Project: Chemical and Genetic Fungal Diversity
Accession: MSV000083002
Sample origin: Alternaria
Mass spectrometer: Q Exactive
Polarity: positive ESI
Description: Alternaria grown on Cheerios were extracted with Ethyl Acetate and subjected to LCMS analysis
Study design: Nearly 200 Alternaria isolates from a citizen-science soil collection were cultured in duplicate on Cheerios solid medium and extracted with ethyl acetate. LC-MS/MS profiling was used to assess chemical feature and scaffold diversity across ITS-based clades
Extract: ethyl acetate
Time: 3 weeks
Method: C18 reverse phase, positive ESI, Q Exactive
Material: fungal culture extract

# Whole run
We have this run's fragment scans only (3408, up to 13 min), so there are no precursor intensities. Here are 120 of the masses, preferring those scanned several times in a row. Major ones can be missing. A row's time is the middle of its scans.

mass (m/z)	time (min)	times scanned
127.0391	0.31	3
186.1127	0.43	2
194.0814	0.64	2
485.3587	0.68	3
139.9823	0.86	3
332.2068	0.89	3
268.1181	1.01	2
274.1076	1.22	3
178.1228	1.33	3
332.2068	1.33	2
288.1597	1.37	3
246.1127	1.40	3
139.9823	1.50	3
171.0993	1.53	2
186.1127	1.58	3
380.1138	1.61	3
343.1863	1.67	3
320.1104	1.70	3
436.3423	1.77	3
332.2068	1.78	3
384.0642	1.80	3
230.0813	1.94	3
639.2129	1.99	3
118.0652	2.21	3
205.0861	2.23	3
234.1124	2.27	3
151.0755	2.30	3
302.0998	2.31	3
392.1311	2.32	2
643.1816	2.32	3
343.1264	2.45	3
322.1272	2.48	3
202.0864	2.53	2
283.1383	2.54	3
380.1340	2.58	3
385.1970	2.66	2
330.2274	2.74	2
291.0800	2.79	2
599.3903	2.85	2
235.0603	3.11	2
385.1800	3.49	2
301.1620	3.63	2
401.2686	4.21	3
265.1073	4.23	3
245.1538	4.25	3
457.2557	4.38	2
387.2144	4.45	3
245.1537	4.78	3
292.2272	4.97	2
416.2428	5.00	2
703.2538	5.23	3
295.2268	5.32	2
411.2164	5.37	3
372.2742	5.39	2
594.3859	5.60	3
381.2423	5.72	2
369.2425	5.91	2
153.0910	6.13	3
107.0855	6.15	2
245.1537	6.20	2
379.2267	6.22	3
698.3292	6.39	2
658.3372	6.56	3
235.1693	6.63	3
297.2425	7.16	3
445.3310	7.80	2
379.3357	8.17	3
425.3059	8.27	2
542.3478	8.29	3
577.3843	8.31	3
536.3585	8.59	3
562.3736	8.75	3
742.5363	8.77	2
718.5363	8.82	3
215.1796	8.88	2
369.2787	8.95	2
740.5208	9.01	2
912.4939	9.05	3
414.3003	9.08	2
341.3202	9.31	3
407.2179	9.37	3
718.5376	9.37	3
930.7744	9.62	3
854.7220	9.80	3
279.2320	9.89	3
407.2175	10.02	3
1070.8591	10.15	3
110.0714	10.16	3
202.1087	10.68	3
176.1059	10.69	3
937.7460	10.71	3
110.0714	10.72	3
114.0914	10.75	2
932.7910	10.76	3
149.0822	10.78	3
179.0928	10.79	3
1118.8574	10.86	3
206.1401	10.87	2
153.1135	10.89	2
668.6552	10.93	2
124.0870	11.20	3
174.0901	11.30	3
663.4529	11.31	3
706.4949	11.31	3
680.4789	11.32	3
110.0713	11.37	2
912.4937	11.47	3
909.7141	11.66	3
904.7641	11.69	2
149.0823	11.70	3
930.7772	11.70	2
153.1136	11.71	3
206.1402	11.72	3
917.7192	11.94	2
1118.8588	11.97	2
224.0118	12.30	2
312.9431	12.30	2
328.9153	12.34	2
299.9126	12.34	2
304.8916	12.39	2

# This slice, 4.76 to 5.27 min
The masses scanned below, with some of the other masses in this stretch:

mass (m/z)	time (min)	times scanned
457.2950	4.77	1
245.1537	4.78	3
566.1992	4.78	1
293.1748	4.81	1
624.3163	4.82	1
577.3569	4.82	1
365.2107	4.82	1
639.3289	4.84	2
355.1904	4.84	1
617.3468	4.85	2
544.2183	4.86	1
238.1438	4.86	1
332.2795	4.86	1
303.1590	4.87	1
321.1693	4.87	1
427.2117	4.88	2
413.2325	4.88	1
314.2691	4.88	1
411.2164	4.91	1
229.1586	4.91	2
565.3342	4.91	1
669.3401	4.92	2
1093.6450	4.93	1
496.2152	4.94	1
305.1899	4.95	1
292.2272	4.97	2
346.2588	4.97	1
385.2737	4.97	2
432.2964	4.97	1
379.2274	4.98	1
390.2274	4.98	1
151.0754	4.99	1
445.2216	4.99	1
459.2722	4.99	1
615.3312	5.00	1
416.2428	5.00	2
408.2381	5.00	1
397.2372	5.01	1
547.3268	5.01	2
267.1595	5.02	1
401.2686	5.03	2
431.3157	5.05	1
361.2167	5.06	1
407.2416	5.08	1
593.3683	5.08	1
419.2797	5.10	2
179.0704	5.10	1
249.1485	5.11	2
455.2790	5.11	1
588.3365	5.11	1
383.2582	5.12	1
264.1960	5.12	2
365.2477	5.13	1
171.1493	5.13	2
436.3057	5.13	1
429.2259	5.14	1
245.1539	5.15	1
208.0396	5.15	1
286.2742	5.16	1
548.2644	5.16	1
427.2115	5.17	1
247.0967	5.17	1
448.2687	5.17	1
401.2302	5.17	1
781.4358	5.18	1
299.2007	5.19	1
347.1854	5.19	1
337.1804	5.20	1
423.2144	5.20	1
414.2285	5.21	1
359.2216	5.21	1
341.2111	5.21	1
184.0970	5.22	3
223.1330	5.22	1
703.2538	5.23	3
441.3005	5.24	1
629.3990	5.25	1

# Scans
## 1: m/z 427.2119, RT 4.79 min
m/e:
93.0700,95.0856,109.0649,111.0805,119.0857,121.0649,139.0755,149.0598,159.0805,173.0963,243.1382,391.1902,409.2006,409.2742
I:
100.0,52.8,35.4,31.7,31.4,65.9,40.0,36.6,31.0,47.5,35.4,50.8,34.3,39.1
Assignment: Composition C25H31O6+; not identified further. Confidence 0.97.
Peak formulas, by exact mass: 409.2006: C25H29O5+; 391.1902: C25H27O4+; 243.1382: C16H19O2+; 173.0963: C12H13O+; 159.0805: C11H11O+; 149.0598: C9H9O2+; 139.0755: C8H11O2+; 121.0649: C8H9O+; 119.0857: C9H11+; 111.0805: C7H11O+; 109.0649: C7H9O+; 95.0856: C7H11+; 93.0700: C7H9+

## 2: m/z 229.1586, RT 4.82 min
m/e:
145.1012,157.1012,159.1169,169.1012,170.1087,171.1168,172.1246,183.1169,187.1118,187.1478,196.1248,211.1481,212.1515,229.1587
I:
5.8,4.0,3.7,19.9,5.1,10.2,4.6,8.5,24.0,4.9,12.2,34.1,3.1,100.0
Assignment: Composition C16H21O+; not identified further. Confidence 1.00.
Peak formulas, by exact mass: 229.1587: C16H21O+ precursor; 211.1481: C16H19+; 196.1248: C15H16+•; 187.1478: C14H19+; 187.1118: C13H15O+; 183.1169: C14H15+; 172.1246: C13H16+•; 171.1168: C13H15+; 170.1087: C13H14+•; 169.1012: C13H13+; 159.1169: C12H15+; 157.1012: C12H13+; 145.1012: C11H13+

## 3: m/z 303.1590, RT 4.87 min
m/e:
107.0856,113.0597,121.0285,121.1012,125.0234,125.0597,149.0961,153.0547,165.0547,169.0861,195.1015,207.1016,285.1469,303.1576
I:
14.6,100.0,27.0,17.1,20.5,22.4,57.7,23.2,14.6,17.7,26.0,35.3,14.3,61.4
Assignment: Composition C18H23O4+; not identified further. Confidence 0.99.
Peak formulas, by exact mass: 303.1576: C18H23O4+ precursor; 207.1016: C12H15O3+; 195.1015: C11H15O3+; 169.0861: C9H13O3+; 165.0547: C9H9O3+; 153.0547: C8H9O3+; 149.0961: C10H13O+; 125.0597: C7H9O2+; 125.0234: C6H5O3+; 121.1012: C9H13+; 121.0285: C7H5O2+; 113.0597: C6H9O2+; 107.0856: C8H11+

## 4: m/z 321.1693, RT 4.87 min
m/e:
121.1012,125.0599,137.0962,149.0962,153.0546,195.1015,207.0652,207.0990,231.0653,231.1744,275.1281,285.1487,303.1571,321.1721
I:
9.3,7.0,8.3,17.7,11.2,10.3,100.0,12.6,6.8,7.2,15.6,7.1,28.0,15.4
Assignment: Composition C18H25O5+; not identified further. Confidence 1.00.
Peak formulas, by exact mass: 321.1721: C18H25O5+ precursor; 285.1487: C18H21O3+; 275.1281: C16H19O4+; 231.1744: C16H23O+; 207.0652: C11H11O4+; 195.1015: C11H15O3+; 153.0546: C8H9O3+; 149.0962: C10H13O+; 137.0962: C9H13O+; 125.0599: C7H9O2+; 121.1012: C9H13+

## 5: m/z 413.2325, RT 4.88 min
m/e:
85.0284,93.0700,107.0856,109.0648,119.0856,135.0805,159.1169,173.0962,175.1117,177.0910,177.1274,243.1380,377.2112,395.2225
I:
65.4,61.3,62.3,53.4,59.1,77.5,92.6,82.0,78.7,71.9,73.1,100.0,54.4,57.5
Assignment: Composition C25H33O5+; not identified further. Confidence 1.00.
Peak formulas, by exact mass: 395.2225: C25H31O4+; 377.2112: C25H29O3+; 243.1380: C16H19O2+; 177.1274: C12H17O+; 177.0910: C11H13O2+; 175.1117: C12H15O+; 173.0962: C12H13O+; 159.1169: C12H15+; 135.0805: C9H11O+; 119.0856: C9H11+; 109.0648: C7H9O+; 107.0856: C8H11+; 93.0700: C7H9+; 85.0284: C4H5O2+

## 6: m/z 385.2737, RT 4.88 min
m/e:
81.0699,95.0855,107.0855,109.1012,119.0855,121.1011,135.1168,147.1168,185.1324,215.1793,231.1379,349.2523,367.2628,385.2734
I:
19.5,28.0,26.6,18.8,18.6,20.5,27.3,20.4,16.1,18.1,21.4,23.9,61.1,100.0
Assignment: Composition C25H37O3+; not identified further. Confidence 1.00.
Peak formulas, by exact mass: 385.2734: C25H37O3+ precursor; 367.2628: C25H35O2+; 349.2523: C25H33O+; 231.1379: C15H19O2+; 215.1793: C16H23+; 185.1324: C14H17+; 147.1168: C11H15+; 135.1168: C10H15+; 121.1011: C9H13+; 119.0855: C9H11+; 109.1012: C8H13+; 107.0855: C8H11+; 95.0855: C7H11+; 81.0699: C6H9+

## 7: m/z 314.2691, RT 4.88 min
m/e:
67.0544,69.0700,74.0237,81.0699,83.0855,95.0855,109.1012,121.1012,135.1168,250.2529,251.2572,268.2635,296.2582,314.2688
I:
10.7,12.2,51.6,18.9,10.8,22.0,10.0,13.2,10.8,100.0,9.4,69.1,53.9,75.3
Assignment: Composition C18H36NO3+; not identified further. Confidence 1.00.
Peak formulas, by exact mass: 314.2688: C18H36NO3+ precursor; 296.2582: C18H34NO2+; 268.2635: C17H34NO+; 250.2529: C17H32N+; 135.1168: C10H15+; 121.1012: C9H13+; 109.1012: C8H13+; 95.0855: C7H11+; 83.0855: C6H11+; 81.0699: C6H9+; 74.0237: C2H4NO2+; 69.0700: C5H9+; 67.0544: C5H7+

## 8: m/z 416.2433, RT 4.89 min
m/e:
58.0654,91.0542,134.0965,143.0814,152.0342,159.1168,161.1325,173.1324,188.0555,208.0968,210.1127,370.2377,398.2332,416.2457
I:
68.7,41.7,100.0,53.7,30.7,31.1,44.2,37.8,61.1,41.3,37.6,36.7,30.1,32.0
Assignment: C24H34NO5+; most likely C24H33NO5 as [M+H]+. No structure assigned. Confidence 0.89.
Peak formulas, by exact mass: 416.2457: C24H34NO5+ precursor; 398.2332: C24H32NO4+; 370.2377: C23H32NO3+; 210.1127: C11H16NO3+; 208.0968: C11H14NO3+; 188.0555: C7H10NO5+; 173.1324: C13H17+; 161.1325: C12H17+; 159.1168: C12H15+; 152.0342: C7H6NO3+; 134.0965: C9H12N+; 91.0542: C7H7+; 58.0654: C3H8N+

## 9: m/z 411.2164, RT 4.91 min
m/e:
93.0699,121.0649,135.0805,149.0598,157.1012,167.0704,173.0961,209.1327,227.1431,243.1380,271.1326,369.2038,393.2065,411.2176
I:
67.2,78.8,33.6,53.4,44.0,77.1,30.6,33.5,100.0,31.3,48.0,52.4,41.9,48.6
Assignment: Composition C25H31O5+; not identified further. Confidence 1.00.
Peak formulas, by exact mass: 411.2176: C25H31O5+ precursor; 393.2065: C25H29O4+; 271.1326: C17H19O3+; 243.1380: C16H19O2+; 227.1431: C16H19O+; 209.1327: C16H17+; 173.0961: C12H13O+; 167.0704: C9H11O3+; 157.1012: C12H13+; 149.0598: C9H9O2+; 135.0805: C9H11O+; 121.0649: C8H9O+; 93.0699: C7H9+

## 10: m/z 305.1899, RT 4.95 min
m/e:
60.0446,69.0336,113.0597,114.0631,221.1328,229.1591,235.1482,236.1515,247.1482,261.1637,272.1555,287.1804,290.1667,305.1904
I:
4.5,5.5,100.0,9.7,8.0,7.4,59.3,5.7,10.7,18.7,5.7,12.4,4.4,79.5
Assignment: Best ion formula, uncertain: C22H25O+. Confidence 0.68.
Peak formulas, by exact mass: 305.1904: C22H25O+ precursor; 287.1804: C22H23+; 261.1637: C20H21+; 247.1482: C19H19+; 235.1482: C18H19+; 229.1591: C16H21O+; 221.1328: C17H17+; 69.0336: C4H5O+

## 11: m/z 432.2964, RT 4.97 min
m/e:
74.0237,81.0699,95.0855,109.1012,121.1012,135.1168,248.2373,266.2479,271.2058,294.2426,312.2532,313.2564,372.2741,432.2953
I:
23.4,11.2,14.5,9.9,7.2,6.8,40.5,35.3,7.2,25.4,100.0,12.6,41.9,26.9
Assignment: C22H42NO7+; most likely C22H41NO7 as [M+H]+. No structure assigned. Confidence 0.99.
Peak formulas, by exact mass: 432.2953: C22H42NO7+ precursor; 372.2741: C20H38NO5+; 312.2532: C18H34NO3+; 294.2426: C18H32NO2+; 271.2058: C19H27O+; 266.2479: C17H32NO+; 248.2373: C17H30N+; 135.1168: C10H15+; 121.1012: C9H13+; 109.1012: C8H13+; 95.0855: C7H11+; 81.0699: C6H9+; 74.0237: C2H4NO2+

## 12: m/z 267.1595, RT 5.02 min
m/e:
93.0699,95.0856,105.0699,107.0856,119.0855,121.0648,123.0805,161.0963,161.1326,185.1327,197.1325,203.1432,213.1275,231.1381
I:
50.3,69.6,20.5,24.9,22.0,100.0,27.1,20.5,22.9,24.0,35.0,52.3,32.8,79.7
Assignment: C15H23O4+; most likely C15H22O4 as [M+H]+. No structure assigned. Confidence 0.85. Likely class: Prenol lipids.
Peak formulas, by exact mass: 231.1381: C15H19O2+; 213.1275: C15H17O+; 203.1432: C14H19O+; 185.1327: C14H17+; 161.1326: C12H17+; 161.0963: C11H13O+; 123.0805: C8H11O+; 121.0648: C8H9O+; 119.0855: C9H11+; 107.0856: C8H11+; 105.0699: C8H9+; 95.0856: C7H11+; 93.0699: C7H9+

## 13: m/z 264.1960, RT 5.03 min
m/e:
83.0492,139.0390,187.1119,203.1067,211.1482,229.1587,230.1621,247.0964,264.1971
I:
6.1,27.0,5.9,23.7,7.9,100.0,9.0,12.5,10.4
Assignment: C16H26NO2+; most likely C16H22O2 as [M+NH4]+. No structure assigned. Confidence 0.96.
Peak formulas, by exact mass: 264.1971: C16H26NO2+ precursor; 229.1587: C16H21O+; 211.1482: C16H19+; 187.1119: C13H15O+; 83.0492: C5H7O+

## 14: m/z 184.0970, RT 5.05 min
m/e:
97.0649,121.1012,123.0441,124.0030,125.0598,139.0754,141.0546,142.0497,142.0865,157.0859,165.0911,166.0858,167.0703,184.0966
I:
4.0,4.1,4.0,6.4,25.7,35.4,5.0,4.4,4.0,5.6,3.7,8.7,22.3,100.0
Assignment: C9H14NO3+; most likely C9H13NO3 as [M+H]+. No structure assigned. Confidence 0.92.
Peak formulas, by exact mass: 184.0966: C9H14NO3+ precursor; 167.0703: C9H11O3+; 166.0858: C9H12NO2+; 157.0859: C8H13O3+; 142.0865: C7H12NO2+; 142.0497: C6H8NO3+; 141.0546: C7H9O3+; 139.0754: C8H11O2+; 125.0598: C7H9O2+; 123.0441: C7H7O2+; 97.0649: C6H9O+
Candidates for C9H13NO3 [M+H]+, with the chance of each: 0.20 3-Aipta, CC(=O)C1=C(O)C(C(C)C)NC1=O; 0.80 not listed

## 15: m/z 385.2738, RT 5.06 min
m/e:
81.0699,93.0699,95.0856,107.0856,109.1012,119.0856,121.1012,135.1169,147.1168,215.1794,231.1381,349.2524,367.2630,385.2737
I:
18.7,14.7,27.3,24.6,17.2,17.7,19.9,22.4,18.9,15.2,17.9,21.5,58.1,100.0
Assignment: Composition C25H37O3+; not identified further. Confidence 1.00.
Peak formulas, by exact mass: 385.2737: C25H37O3+ precursor; 367.2630: C25H35O2+; 349.2524: C25H33O+; 231.1381: C15H19O2+; 215.1794: C16H23+; 147.1168: C11H15+; 135.1169: C10H15+; 121.1012: C9H13+; 119.0856: C9H11+; 109.1012: C8H13+; 107.0856: C8H11+; 95.0856: C7H11+; 93.0699: C7H9+; 81.0699: C6H9+

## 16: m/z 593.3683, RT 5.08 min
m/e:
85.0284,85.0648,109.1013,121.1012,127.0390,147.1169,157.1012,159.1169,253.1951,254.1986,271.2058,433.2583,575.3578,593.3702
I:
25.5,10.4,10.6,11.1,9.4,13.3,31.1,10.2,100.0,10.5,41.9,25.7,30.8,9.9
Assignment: Composition C33H53O9+; not identified further. Confidence 1.00. Likely class: Steroids and steroid derivatives.
Peak formulas, by exact mass: 593.3702: C33H53O9+ precursor; 575.3578: C33H51O8+; 433.2583: C25H37O6+; 271.2058: C19H27O+; 253.1951: C19H25+; 159.1169: C12H15+; 157.1012: C12H13+; 147.1169: C11H15+; 127.0390: C6H7O3+; 121.1012: C9H13+; 109.1013: C8H13+; 85.0648: C5H9O+; 85.0284: C4H5O2+

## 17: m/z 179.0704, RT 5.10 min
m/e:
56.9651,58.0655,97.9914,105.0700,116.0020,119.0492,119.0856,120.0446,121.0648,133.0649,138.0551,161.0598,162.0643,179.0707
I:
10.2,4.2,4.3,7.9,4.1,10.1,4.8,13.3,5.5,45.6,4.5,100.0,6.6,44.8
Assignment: C10H11O3+; most likely C10H10O3 as [M+H]+. No structure assigned. Confidence 0.91.
Peak formulas, by exact mass: 179.0707: C10H11O3+ precursor; 161.0598: C10H9O2+; 133.0649: C9H9O+; 121.0648: C8H9O+; 119.0492: C8H7O+; 105.0700: C8H9+

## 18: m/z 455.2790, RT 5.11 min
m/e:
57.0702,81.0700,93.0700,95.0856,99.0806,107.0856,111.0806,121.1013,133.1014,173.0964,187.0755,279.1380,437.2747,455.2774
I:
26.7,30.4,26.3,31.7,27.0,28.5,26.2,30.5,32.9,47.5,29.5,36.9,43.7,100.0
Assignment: Composition C28H39O5+; not identified further. Confidence 0.97.
Peak formulas, by exact mass: 455.2774: C28H39O5+ precursor; 279.1380: C19H19O2+; 187.0755: C12H11O2+; 173.0964: C12H13O+; 133.1014: C10H13+; 121.1013: C9H13+; 111.0806: C7H11O+; 107.0856: C8H11+; 99.0806: C6H11O+; 95.0856: C7H11+; 93.0700: C7H9+; 81.0700: C6H9+; 57.0702: C4H9+

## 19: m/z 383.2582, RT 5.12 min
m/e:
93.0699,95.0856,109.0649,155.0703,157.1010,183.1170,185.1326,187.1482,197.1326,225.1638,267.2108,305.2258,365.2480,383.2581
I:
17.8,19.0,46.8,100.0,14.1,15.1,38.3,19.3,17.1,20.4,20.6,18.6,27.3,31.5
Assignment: Composition C25H35O3+; not identified further. Confidence 0.98.
Peak formulas, by exact mass: 383.2581: C25H35O3+ precursor; 365.2480: C25H33O2+; 305.2258: C23H29+; 267.2108: C20H27+; 225.1638: C17H21+; 197.1326: C15H17+; 187.1482: C14H19+; 185.1326: C14H17+; 183.1170: C14H15+; 157.1010: C12H13+; 155.0703: C8H11O3+; 109.0649: C7H9O+; 95.0856: C7H11+; 93.0699: C7H9+

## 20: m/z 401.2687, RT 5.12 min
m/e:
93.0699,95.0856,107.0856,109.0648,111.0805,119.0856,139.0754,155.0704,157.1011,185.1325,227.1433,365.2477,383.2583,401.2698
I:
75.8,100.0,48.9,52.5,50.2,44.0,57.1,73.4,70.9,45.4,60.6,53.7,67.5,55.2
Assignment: Composition C25H37O4+; not identified further. Confidence 1.00.
Peak formulas, by exact mass: 401.2698: C25H37O4+ precursor; 383.2583: C25H35O3+; 365.2477: C25H33O2+; 227.1433: C16H19O+; 185.1325: C14H17+; 157.1011: C12H13+; 155.0704: C8H11O3+; 139.0754: C8H11O2+; 119.0856: C9H11+; 111.0805: C7H11O+; 109.0648: C7H9O+; 107.0856: C8H11+; 95.0856: C7H11+; 93.0699: C7H9+
Candidates for C25H36O4 [M+H]+, with the chance of each: 0.14 Ophiobolin A, CC(C)=CC1CC(C)C2(CCC3(C)CC4C(C(=O)CC4(C)O)C(C=O)=CCC32)O1; 0.86 not listed

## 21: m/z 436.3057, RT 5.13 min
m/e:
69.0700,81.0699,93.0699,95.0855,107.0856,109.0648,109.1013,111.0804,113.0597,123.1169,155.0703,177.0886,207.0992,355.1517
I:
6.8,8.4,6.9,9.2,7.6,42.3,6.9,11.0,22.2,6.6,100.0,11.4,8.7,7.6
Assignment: C25H42NO5+; most likely C25H38O5 as [M+NH4]+. No structure assigned. Confidence 0.92.
Peak formulas, by exact mass: 155.0703: C8H11O3+; 123.1169: C9H15+; 113.0597: C6H9O2+; 111.0804: C7H11O+; 109.1013: C8H13+; 109.0648: C7H9O+; 107.0856: C8H11+; 95.0855: C7H11+; 93.0699: C7H9+; 81.0699: C6H9+; 69.0700: C5H9+

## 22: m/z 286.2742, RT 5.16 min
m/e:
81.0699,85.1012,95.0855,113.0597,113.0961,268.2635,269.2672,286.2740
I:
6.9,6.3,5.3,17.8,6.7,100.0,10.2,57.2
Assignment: C17H36NO2+; most likely C17H35NO2 as [M+H]+. No structure assigned. Confidence 0.88.
Peak formulas, by exact mass: 286.2740: C17H36NO2+ precursor; 268.2635: C17H34NO+; 113.0961: C7H13O+; 113.0597: C6H9O2+; 95.0855: C7H11+; 85.1012: C6H13+; 81.0699: C6H9+

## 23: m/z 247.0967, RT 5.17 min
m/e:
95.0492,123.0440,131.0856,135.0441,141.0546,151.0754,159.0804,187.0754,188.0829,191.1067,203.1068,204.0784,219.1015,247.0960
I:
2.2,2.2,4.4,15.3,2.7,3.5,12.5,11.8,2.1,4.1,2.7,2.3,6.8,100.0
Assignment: Composition C14H15O4+; not identified further. Confidence 1.00.
Peak formulas, by exact mass: 247.0960: C14H15O4+ precursor; 219.1015: C13H15O3+; 204.0784: C12H12O3+•; 203.1068: C13H15O2+; 191.1067: C12H15O2+; 188.0829: C12H12O2+•; 187.0754: C12H11O2+; 159.0804: C11H11O+; 151.0754: C9H11O2+; 141.0546: C7H9O3+; 135.0441: C8H7O2+; 131.0856: C10H11+; 123.0440: C7H7O2+; 95.0492: C6H7O+

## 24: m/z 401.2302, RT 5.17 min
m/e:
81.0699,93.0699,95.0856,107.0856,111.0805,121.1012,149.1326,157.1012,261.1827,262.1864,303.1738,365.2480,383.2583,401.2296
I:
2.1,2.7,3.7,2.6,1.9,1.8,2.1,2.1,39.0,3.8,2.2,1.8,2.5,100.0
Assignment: Composition C22H34NaO5+; not identified further. Confidence 0.95.
Peak formulas, by exact mass: 401.2296: C22H34NaO5+ precursor; 261.1827: C15H26NaO2+; 157.1012: C12H13+; 149.1326: C11H17+; 121.1012: C9H13+; 111.0805: C7H11O+; 107.0856: C8H11+; 95.0856: C7H11+; 93.0699: C7H9+; 81.0699: C6H9+

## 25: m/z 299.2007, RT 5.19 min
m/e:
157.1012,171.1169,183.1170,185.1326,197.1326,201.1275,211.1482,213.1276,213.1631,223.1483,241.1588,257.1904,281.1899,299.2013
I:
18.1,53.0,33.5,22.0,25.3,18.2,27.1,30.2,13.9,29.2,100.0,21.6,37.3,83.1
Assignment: Composition C20H27O2+; not identified further. Confidence 1.00.
Peak formulas, by exact mass: 299.2013: C20H27O2+ precursor; 281.1899: C20H25O+; 257.1904: C18H25O+; 241.1588: C17H21O+; 223.1483: C17H19+; 213.1631: C16H21+; 213.1276: C15H17O+; 211.1482: C16H19+; 201.1275: C14H17O+; 197.1326: C15H17+; 185.1326: C14H17+; 183.1170: C14H15+; 171.1169: C13H15+; 157.1012: C12H13+

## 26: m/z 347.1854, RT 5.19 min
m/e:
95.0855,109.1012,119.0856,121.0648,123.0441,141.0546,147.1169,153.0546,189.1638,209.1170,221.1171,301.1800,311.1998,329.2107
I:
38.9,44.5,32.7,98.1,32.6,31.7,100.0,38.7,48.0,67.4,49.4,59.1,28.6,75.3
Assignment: Composition C20H27O5+; not identified further. Confidence 1.00.
Peak formulas, by exact mass: 301.1800: C19H25O3+; 221.1171: C13H17O3+; 209.1170: C12H17O3+; 189.1638: C14H21+; 153.0546: C8H9O3+; 147.1169: C11H15+; 141.0546: C7H9O3+; 123.0441: C7H7O2+; 121.0648: C8H9O+; 119.0856: C9H11+; 109.1012: C8H13+; 95.0855: C7H11+

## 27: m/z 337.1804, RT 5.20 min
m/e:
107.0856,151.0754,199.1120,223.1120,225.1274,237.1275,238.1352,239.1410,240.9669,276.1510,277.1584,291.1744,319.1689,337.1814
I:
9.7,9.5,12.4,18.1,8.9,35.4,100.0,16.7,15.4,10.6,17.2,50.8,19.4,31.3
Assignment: Composition C22H25O3+; not identified further. Confidence 0.99.
Peak formulas, by exact mass: 337.1814: C22H25O3+ precursor; 319.1689: C22H23O2+; 291.1744: C21H23O+; 277.1584: C20H21O+; 276.1510: C20H20O+•; 238.1352: C17H18O+•; 237.1275: C17H17O+; 225.1274: C16H17O+; 223.1120: C16H15O+; 199.1120: C14H15O+; 151.0754: C9H11O2+; 107.0856: C8H11+

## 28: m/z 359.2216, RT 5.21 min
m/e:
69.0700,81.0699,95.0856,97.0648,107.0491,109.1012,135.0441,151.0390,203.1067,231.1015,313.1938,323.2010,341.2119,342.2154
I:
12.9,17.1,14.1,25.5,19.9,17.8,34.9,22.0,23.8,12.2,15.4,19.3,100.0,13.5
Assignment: Composition C22H31O4+; not identified further. Confidence 1.00.
Peak formulas, by exact mass: 341.2119: C22H29O3+; 323.2010: C22H27O2+; 231.1015: C14H15O3+; 203.1067: C13H15O2+; 151.0390: C8H7O3+; 135.0441: C8H7O2+; 109.1012: C8H13+; 107.0491: C7H7O+; 97.0648: C6H9O+; 95.0856: C7H11+; 81.0699: C6H9+; 69.0700: C5H9+

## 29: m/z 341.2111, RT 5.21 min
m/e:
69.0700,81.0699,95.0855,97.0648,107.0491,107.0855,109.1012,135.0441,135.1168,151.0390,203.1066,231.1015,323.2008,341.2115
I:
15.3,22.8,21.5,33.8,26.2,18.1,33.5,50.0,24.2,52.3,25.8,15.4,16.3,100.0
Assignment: Composition C22H29O3+; not identified further. Confidence 1.00.
Peak formulas, by exact mass: 341.2115: C22H29O3+ precursor; 323.2008: C22H27O2+; 231.1015: C14H15O3+; 203.1066: C13H15O2+; 151.0390: C8H7O3+; 135.1168: C10H15+; 135.0441: C8H7O2+; 109.1012: C8H13+; 107.0855: C8H11+; 107.0491: C7H7O+; 97.0648: C6H9O+; 95.0855: C7H11+; 81.0699: C6H9+; 69.0700: C5H9+

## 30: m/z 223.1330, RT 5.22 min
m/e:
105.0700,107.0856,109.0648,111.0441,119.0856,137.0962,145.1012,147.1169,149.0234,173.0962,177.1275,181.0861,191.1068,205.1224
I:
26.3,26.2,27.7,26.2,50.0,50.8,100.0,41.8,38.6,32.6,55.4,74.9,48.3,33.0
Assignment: Composition C13H19O3+; not identified further. Confidence 1.00.
Peak formulas, by exact mass: 205.1224: C13H17O2+; 191.1068: C12H15O2+; 181.0861: C10H13O3+; 177.1275: C12H17O+; 173.0962: C12H13O+; 147.1169: C11H15+; 145.1012: C11H13+; 137.0962: C9H13O+; 119.0856: C9H11+; 111.0441: C6H7O2+; 109.0648: C7H9O+; 107.0856: C8H11+; 105.0700: C8H9+

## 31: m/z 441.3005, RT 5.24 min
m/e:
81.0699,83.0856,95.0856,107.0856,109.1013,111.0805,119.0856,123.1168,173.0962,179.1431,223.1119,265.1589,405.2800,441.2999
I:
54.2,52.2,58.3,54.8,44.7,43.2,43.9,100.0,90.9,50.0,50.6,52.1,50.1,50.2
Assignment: Composition C28H41O4+; not identified further. Confidence 0.94.
Peak formulas, by exact mass: 441.2999: C28H41O4+ precursor; 405.2800: C28H37O2+; 265.1589: C19H21O+; 223.1119: C16H15O+; 179.1431: C12H19O+; 173.0962: C12H13O+; 123.1168: C9H15+; 119.0856: C9H11+; 111.0805: C7H11O+; 109.1013: C8H13+; 107.0856: C8H11+; 95.0856: C7H11+; 83.0856: C6H11+; 81.0699: C6H9+

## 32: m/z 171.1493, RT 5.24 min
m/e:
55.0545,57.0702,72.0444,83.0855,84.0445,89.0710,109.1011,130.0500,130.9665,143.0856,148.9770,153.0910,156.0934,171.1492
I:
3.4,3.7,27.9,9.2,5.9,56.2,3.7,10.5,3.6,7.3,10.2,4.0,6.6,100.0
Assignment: C9H19N2O+; most likely C9H18N2O as [M+H]+. No structure assigned. Confidence 0.92.
Peak formulas, by exact mass: 171.1492: C9H19N2O+ precursor; 109.1011: C8H13+; 89.0710: C3H9N2O+; 84.0445: C4H6NO+; 83.0855: C6H11+; 72.0444: C3H6NO+; 57.0702: C4H9+; 55.0545: C4H7+
Candidates for C9H18N2O [M+H]+, with the chance of each: 0.14 3-Cyclohexyl-1,1-dimethylurea, CN(C)C(=O)NC1CCCCC1; 0.86 not listed

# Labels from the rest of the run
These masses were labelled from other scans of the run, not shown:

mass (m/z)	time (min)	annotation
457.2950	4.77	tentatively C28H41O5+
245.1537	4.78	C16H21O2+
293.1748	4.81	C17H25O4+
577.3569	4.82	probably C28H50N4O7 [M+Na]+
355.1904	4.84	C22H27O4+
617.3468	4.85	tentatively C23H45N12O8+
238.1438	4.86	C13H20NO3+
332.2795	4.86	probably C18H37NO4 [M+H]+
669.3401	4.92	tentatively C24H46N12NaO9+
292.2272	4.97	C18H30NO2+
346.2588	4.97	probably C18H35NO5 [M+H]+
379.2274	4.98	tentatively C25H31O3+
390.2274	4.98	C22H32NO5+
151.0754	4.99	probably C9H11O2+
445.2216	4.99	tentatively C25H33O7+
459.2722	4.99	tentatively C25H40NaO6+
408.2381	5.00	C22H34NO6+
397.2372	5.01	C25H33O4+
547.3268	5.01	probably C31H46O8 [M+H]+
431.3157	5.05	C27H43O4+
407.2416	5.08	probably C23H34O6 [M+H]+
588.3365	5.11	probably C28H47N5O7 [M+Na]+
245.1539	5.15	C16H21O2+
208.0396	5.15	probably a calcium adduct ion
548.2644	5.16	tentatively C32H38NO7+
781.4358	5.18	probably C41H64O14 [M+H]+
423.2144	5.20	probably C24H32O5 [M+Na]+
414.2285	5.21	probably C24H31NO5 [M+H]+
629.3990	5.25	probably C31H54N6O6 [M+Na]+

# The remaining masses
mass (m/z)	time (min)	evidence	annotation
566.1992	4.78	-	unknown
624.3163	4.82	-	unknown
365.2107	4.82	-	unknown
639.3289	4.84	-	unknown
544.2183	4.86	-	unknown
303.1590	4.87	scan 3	C18H23O4+
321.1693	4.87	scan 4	C18H25O5+
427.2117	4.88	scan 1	C25H31O6+
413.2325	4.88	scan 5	C25H33O5+
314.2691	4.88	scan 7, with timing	probably [M+H-H2O]+ of the molecule that gives 332.2795 (C18H37NO4)
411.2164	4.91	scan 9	C25H31O5+
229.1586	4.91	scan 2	C16H21O+
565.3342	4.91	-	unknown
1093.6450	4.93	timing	probably [2M+H]+ of the molecule that gives 547.3268 (C31H46O8)
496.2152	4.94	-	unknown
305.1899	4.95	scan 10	tentatively C22H25O+
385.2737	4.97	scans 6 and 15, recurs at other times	C25H37O3+ (perhaps background, or a peak's tail)
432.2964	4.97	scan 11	probably C22H41NO7 [M+H]+
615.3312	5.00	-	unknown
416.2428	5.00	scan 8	probably C24H33NO5 [M+H]+
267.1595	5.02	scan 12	probably C15H22O4 [M+H]+
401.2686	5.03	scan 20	C25H37O4+
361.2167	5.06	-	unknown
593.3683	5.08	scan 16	C33H53O9+
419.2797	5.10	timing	probably [M+H]+ of the molecule that gives 436.3057 (C25H38O5)
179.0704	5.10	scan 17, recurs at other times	probably C10H10O3 [M+H]+ (perhaps background, or a peak's tail)
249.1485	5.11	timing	probably [M+H-H2O]+ of the molecule that gives 267.1595 (C15H22O4)
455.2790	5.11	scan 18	C28H39O5+
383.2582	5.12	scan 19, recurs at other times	C25H35O3+ (perhaps background, or a peak's tail)
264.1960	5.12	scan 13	probably C16H22O2 [M+NH4]+
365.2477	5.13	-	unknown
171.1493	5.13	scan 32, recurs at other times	probably C9H18N2O [M+H]+ (perhaps background, or a peak's tail)
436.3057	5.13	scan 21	probably C25H38O5 [M+NH4]+
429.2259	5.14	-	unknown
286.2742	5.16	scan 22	probably C17H35NO2 [M+H]+
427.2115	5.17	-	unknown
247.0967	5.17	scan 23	C14H15O4+
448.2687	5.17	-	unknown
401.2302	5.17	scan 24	C22H34NaO5+
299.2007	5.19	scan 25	C20H27O2+
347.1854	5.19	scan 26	C20H27O5+
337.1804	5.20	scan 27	C22H25O3+
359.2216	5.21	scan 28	C22H31O4+
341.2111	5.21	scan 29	C22H29O3+
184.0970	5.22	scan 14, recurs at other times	probably C9H13NO3 [M+H]+ (perhaps background, or a peak's tail)
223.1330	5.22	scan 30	C13H19O3+
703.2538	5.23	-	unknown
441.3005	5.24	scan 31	C28H41O4+

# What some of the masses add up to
- At 4.86 min, 2 masses probably come from one molecule, C18H37NO4: 332.2795 [M+H]+ and 314.2691 [M+H-H2O]+.
- At 5.01 min, 2 masses probably come from one molecule, C31H46O8: 547.3268 [M+H]+ and 1093.6450 [2M+H]+.
- At 5.02 min, 2 masses probably come from one molecule, C15H22O4: 267.1595 [M+H]+ and 249.1485 [M+H-H2O]+.
- At 5.13 min, 2 masses probably come from one molecule, C25H38O5: 436.3057 [M+NH4]+ and 419.2797 [M+H]+.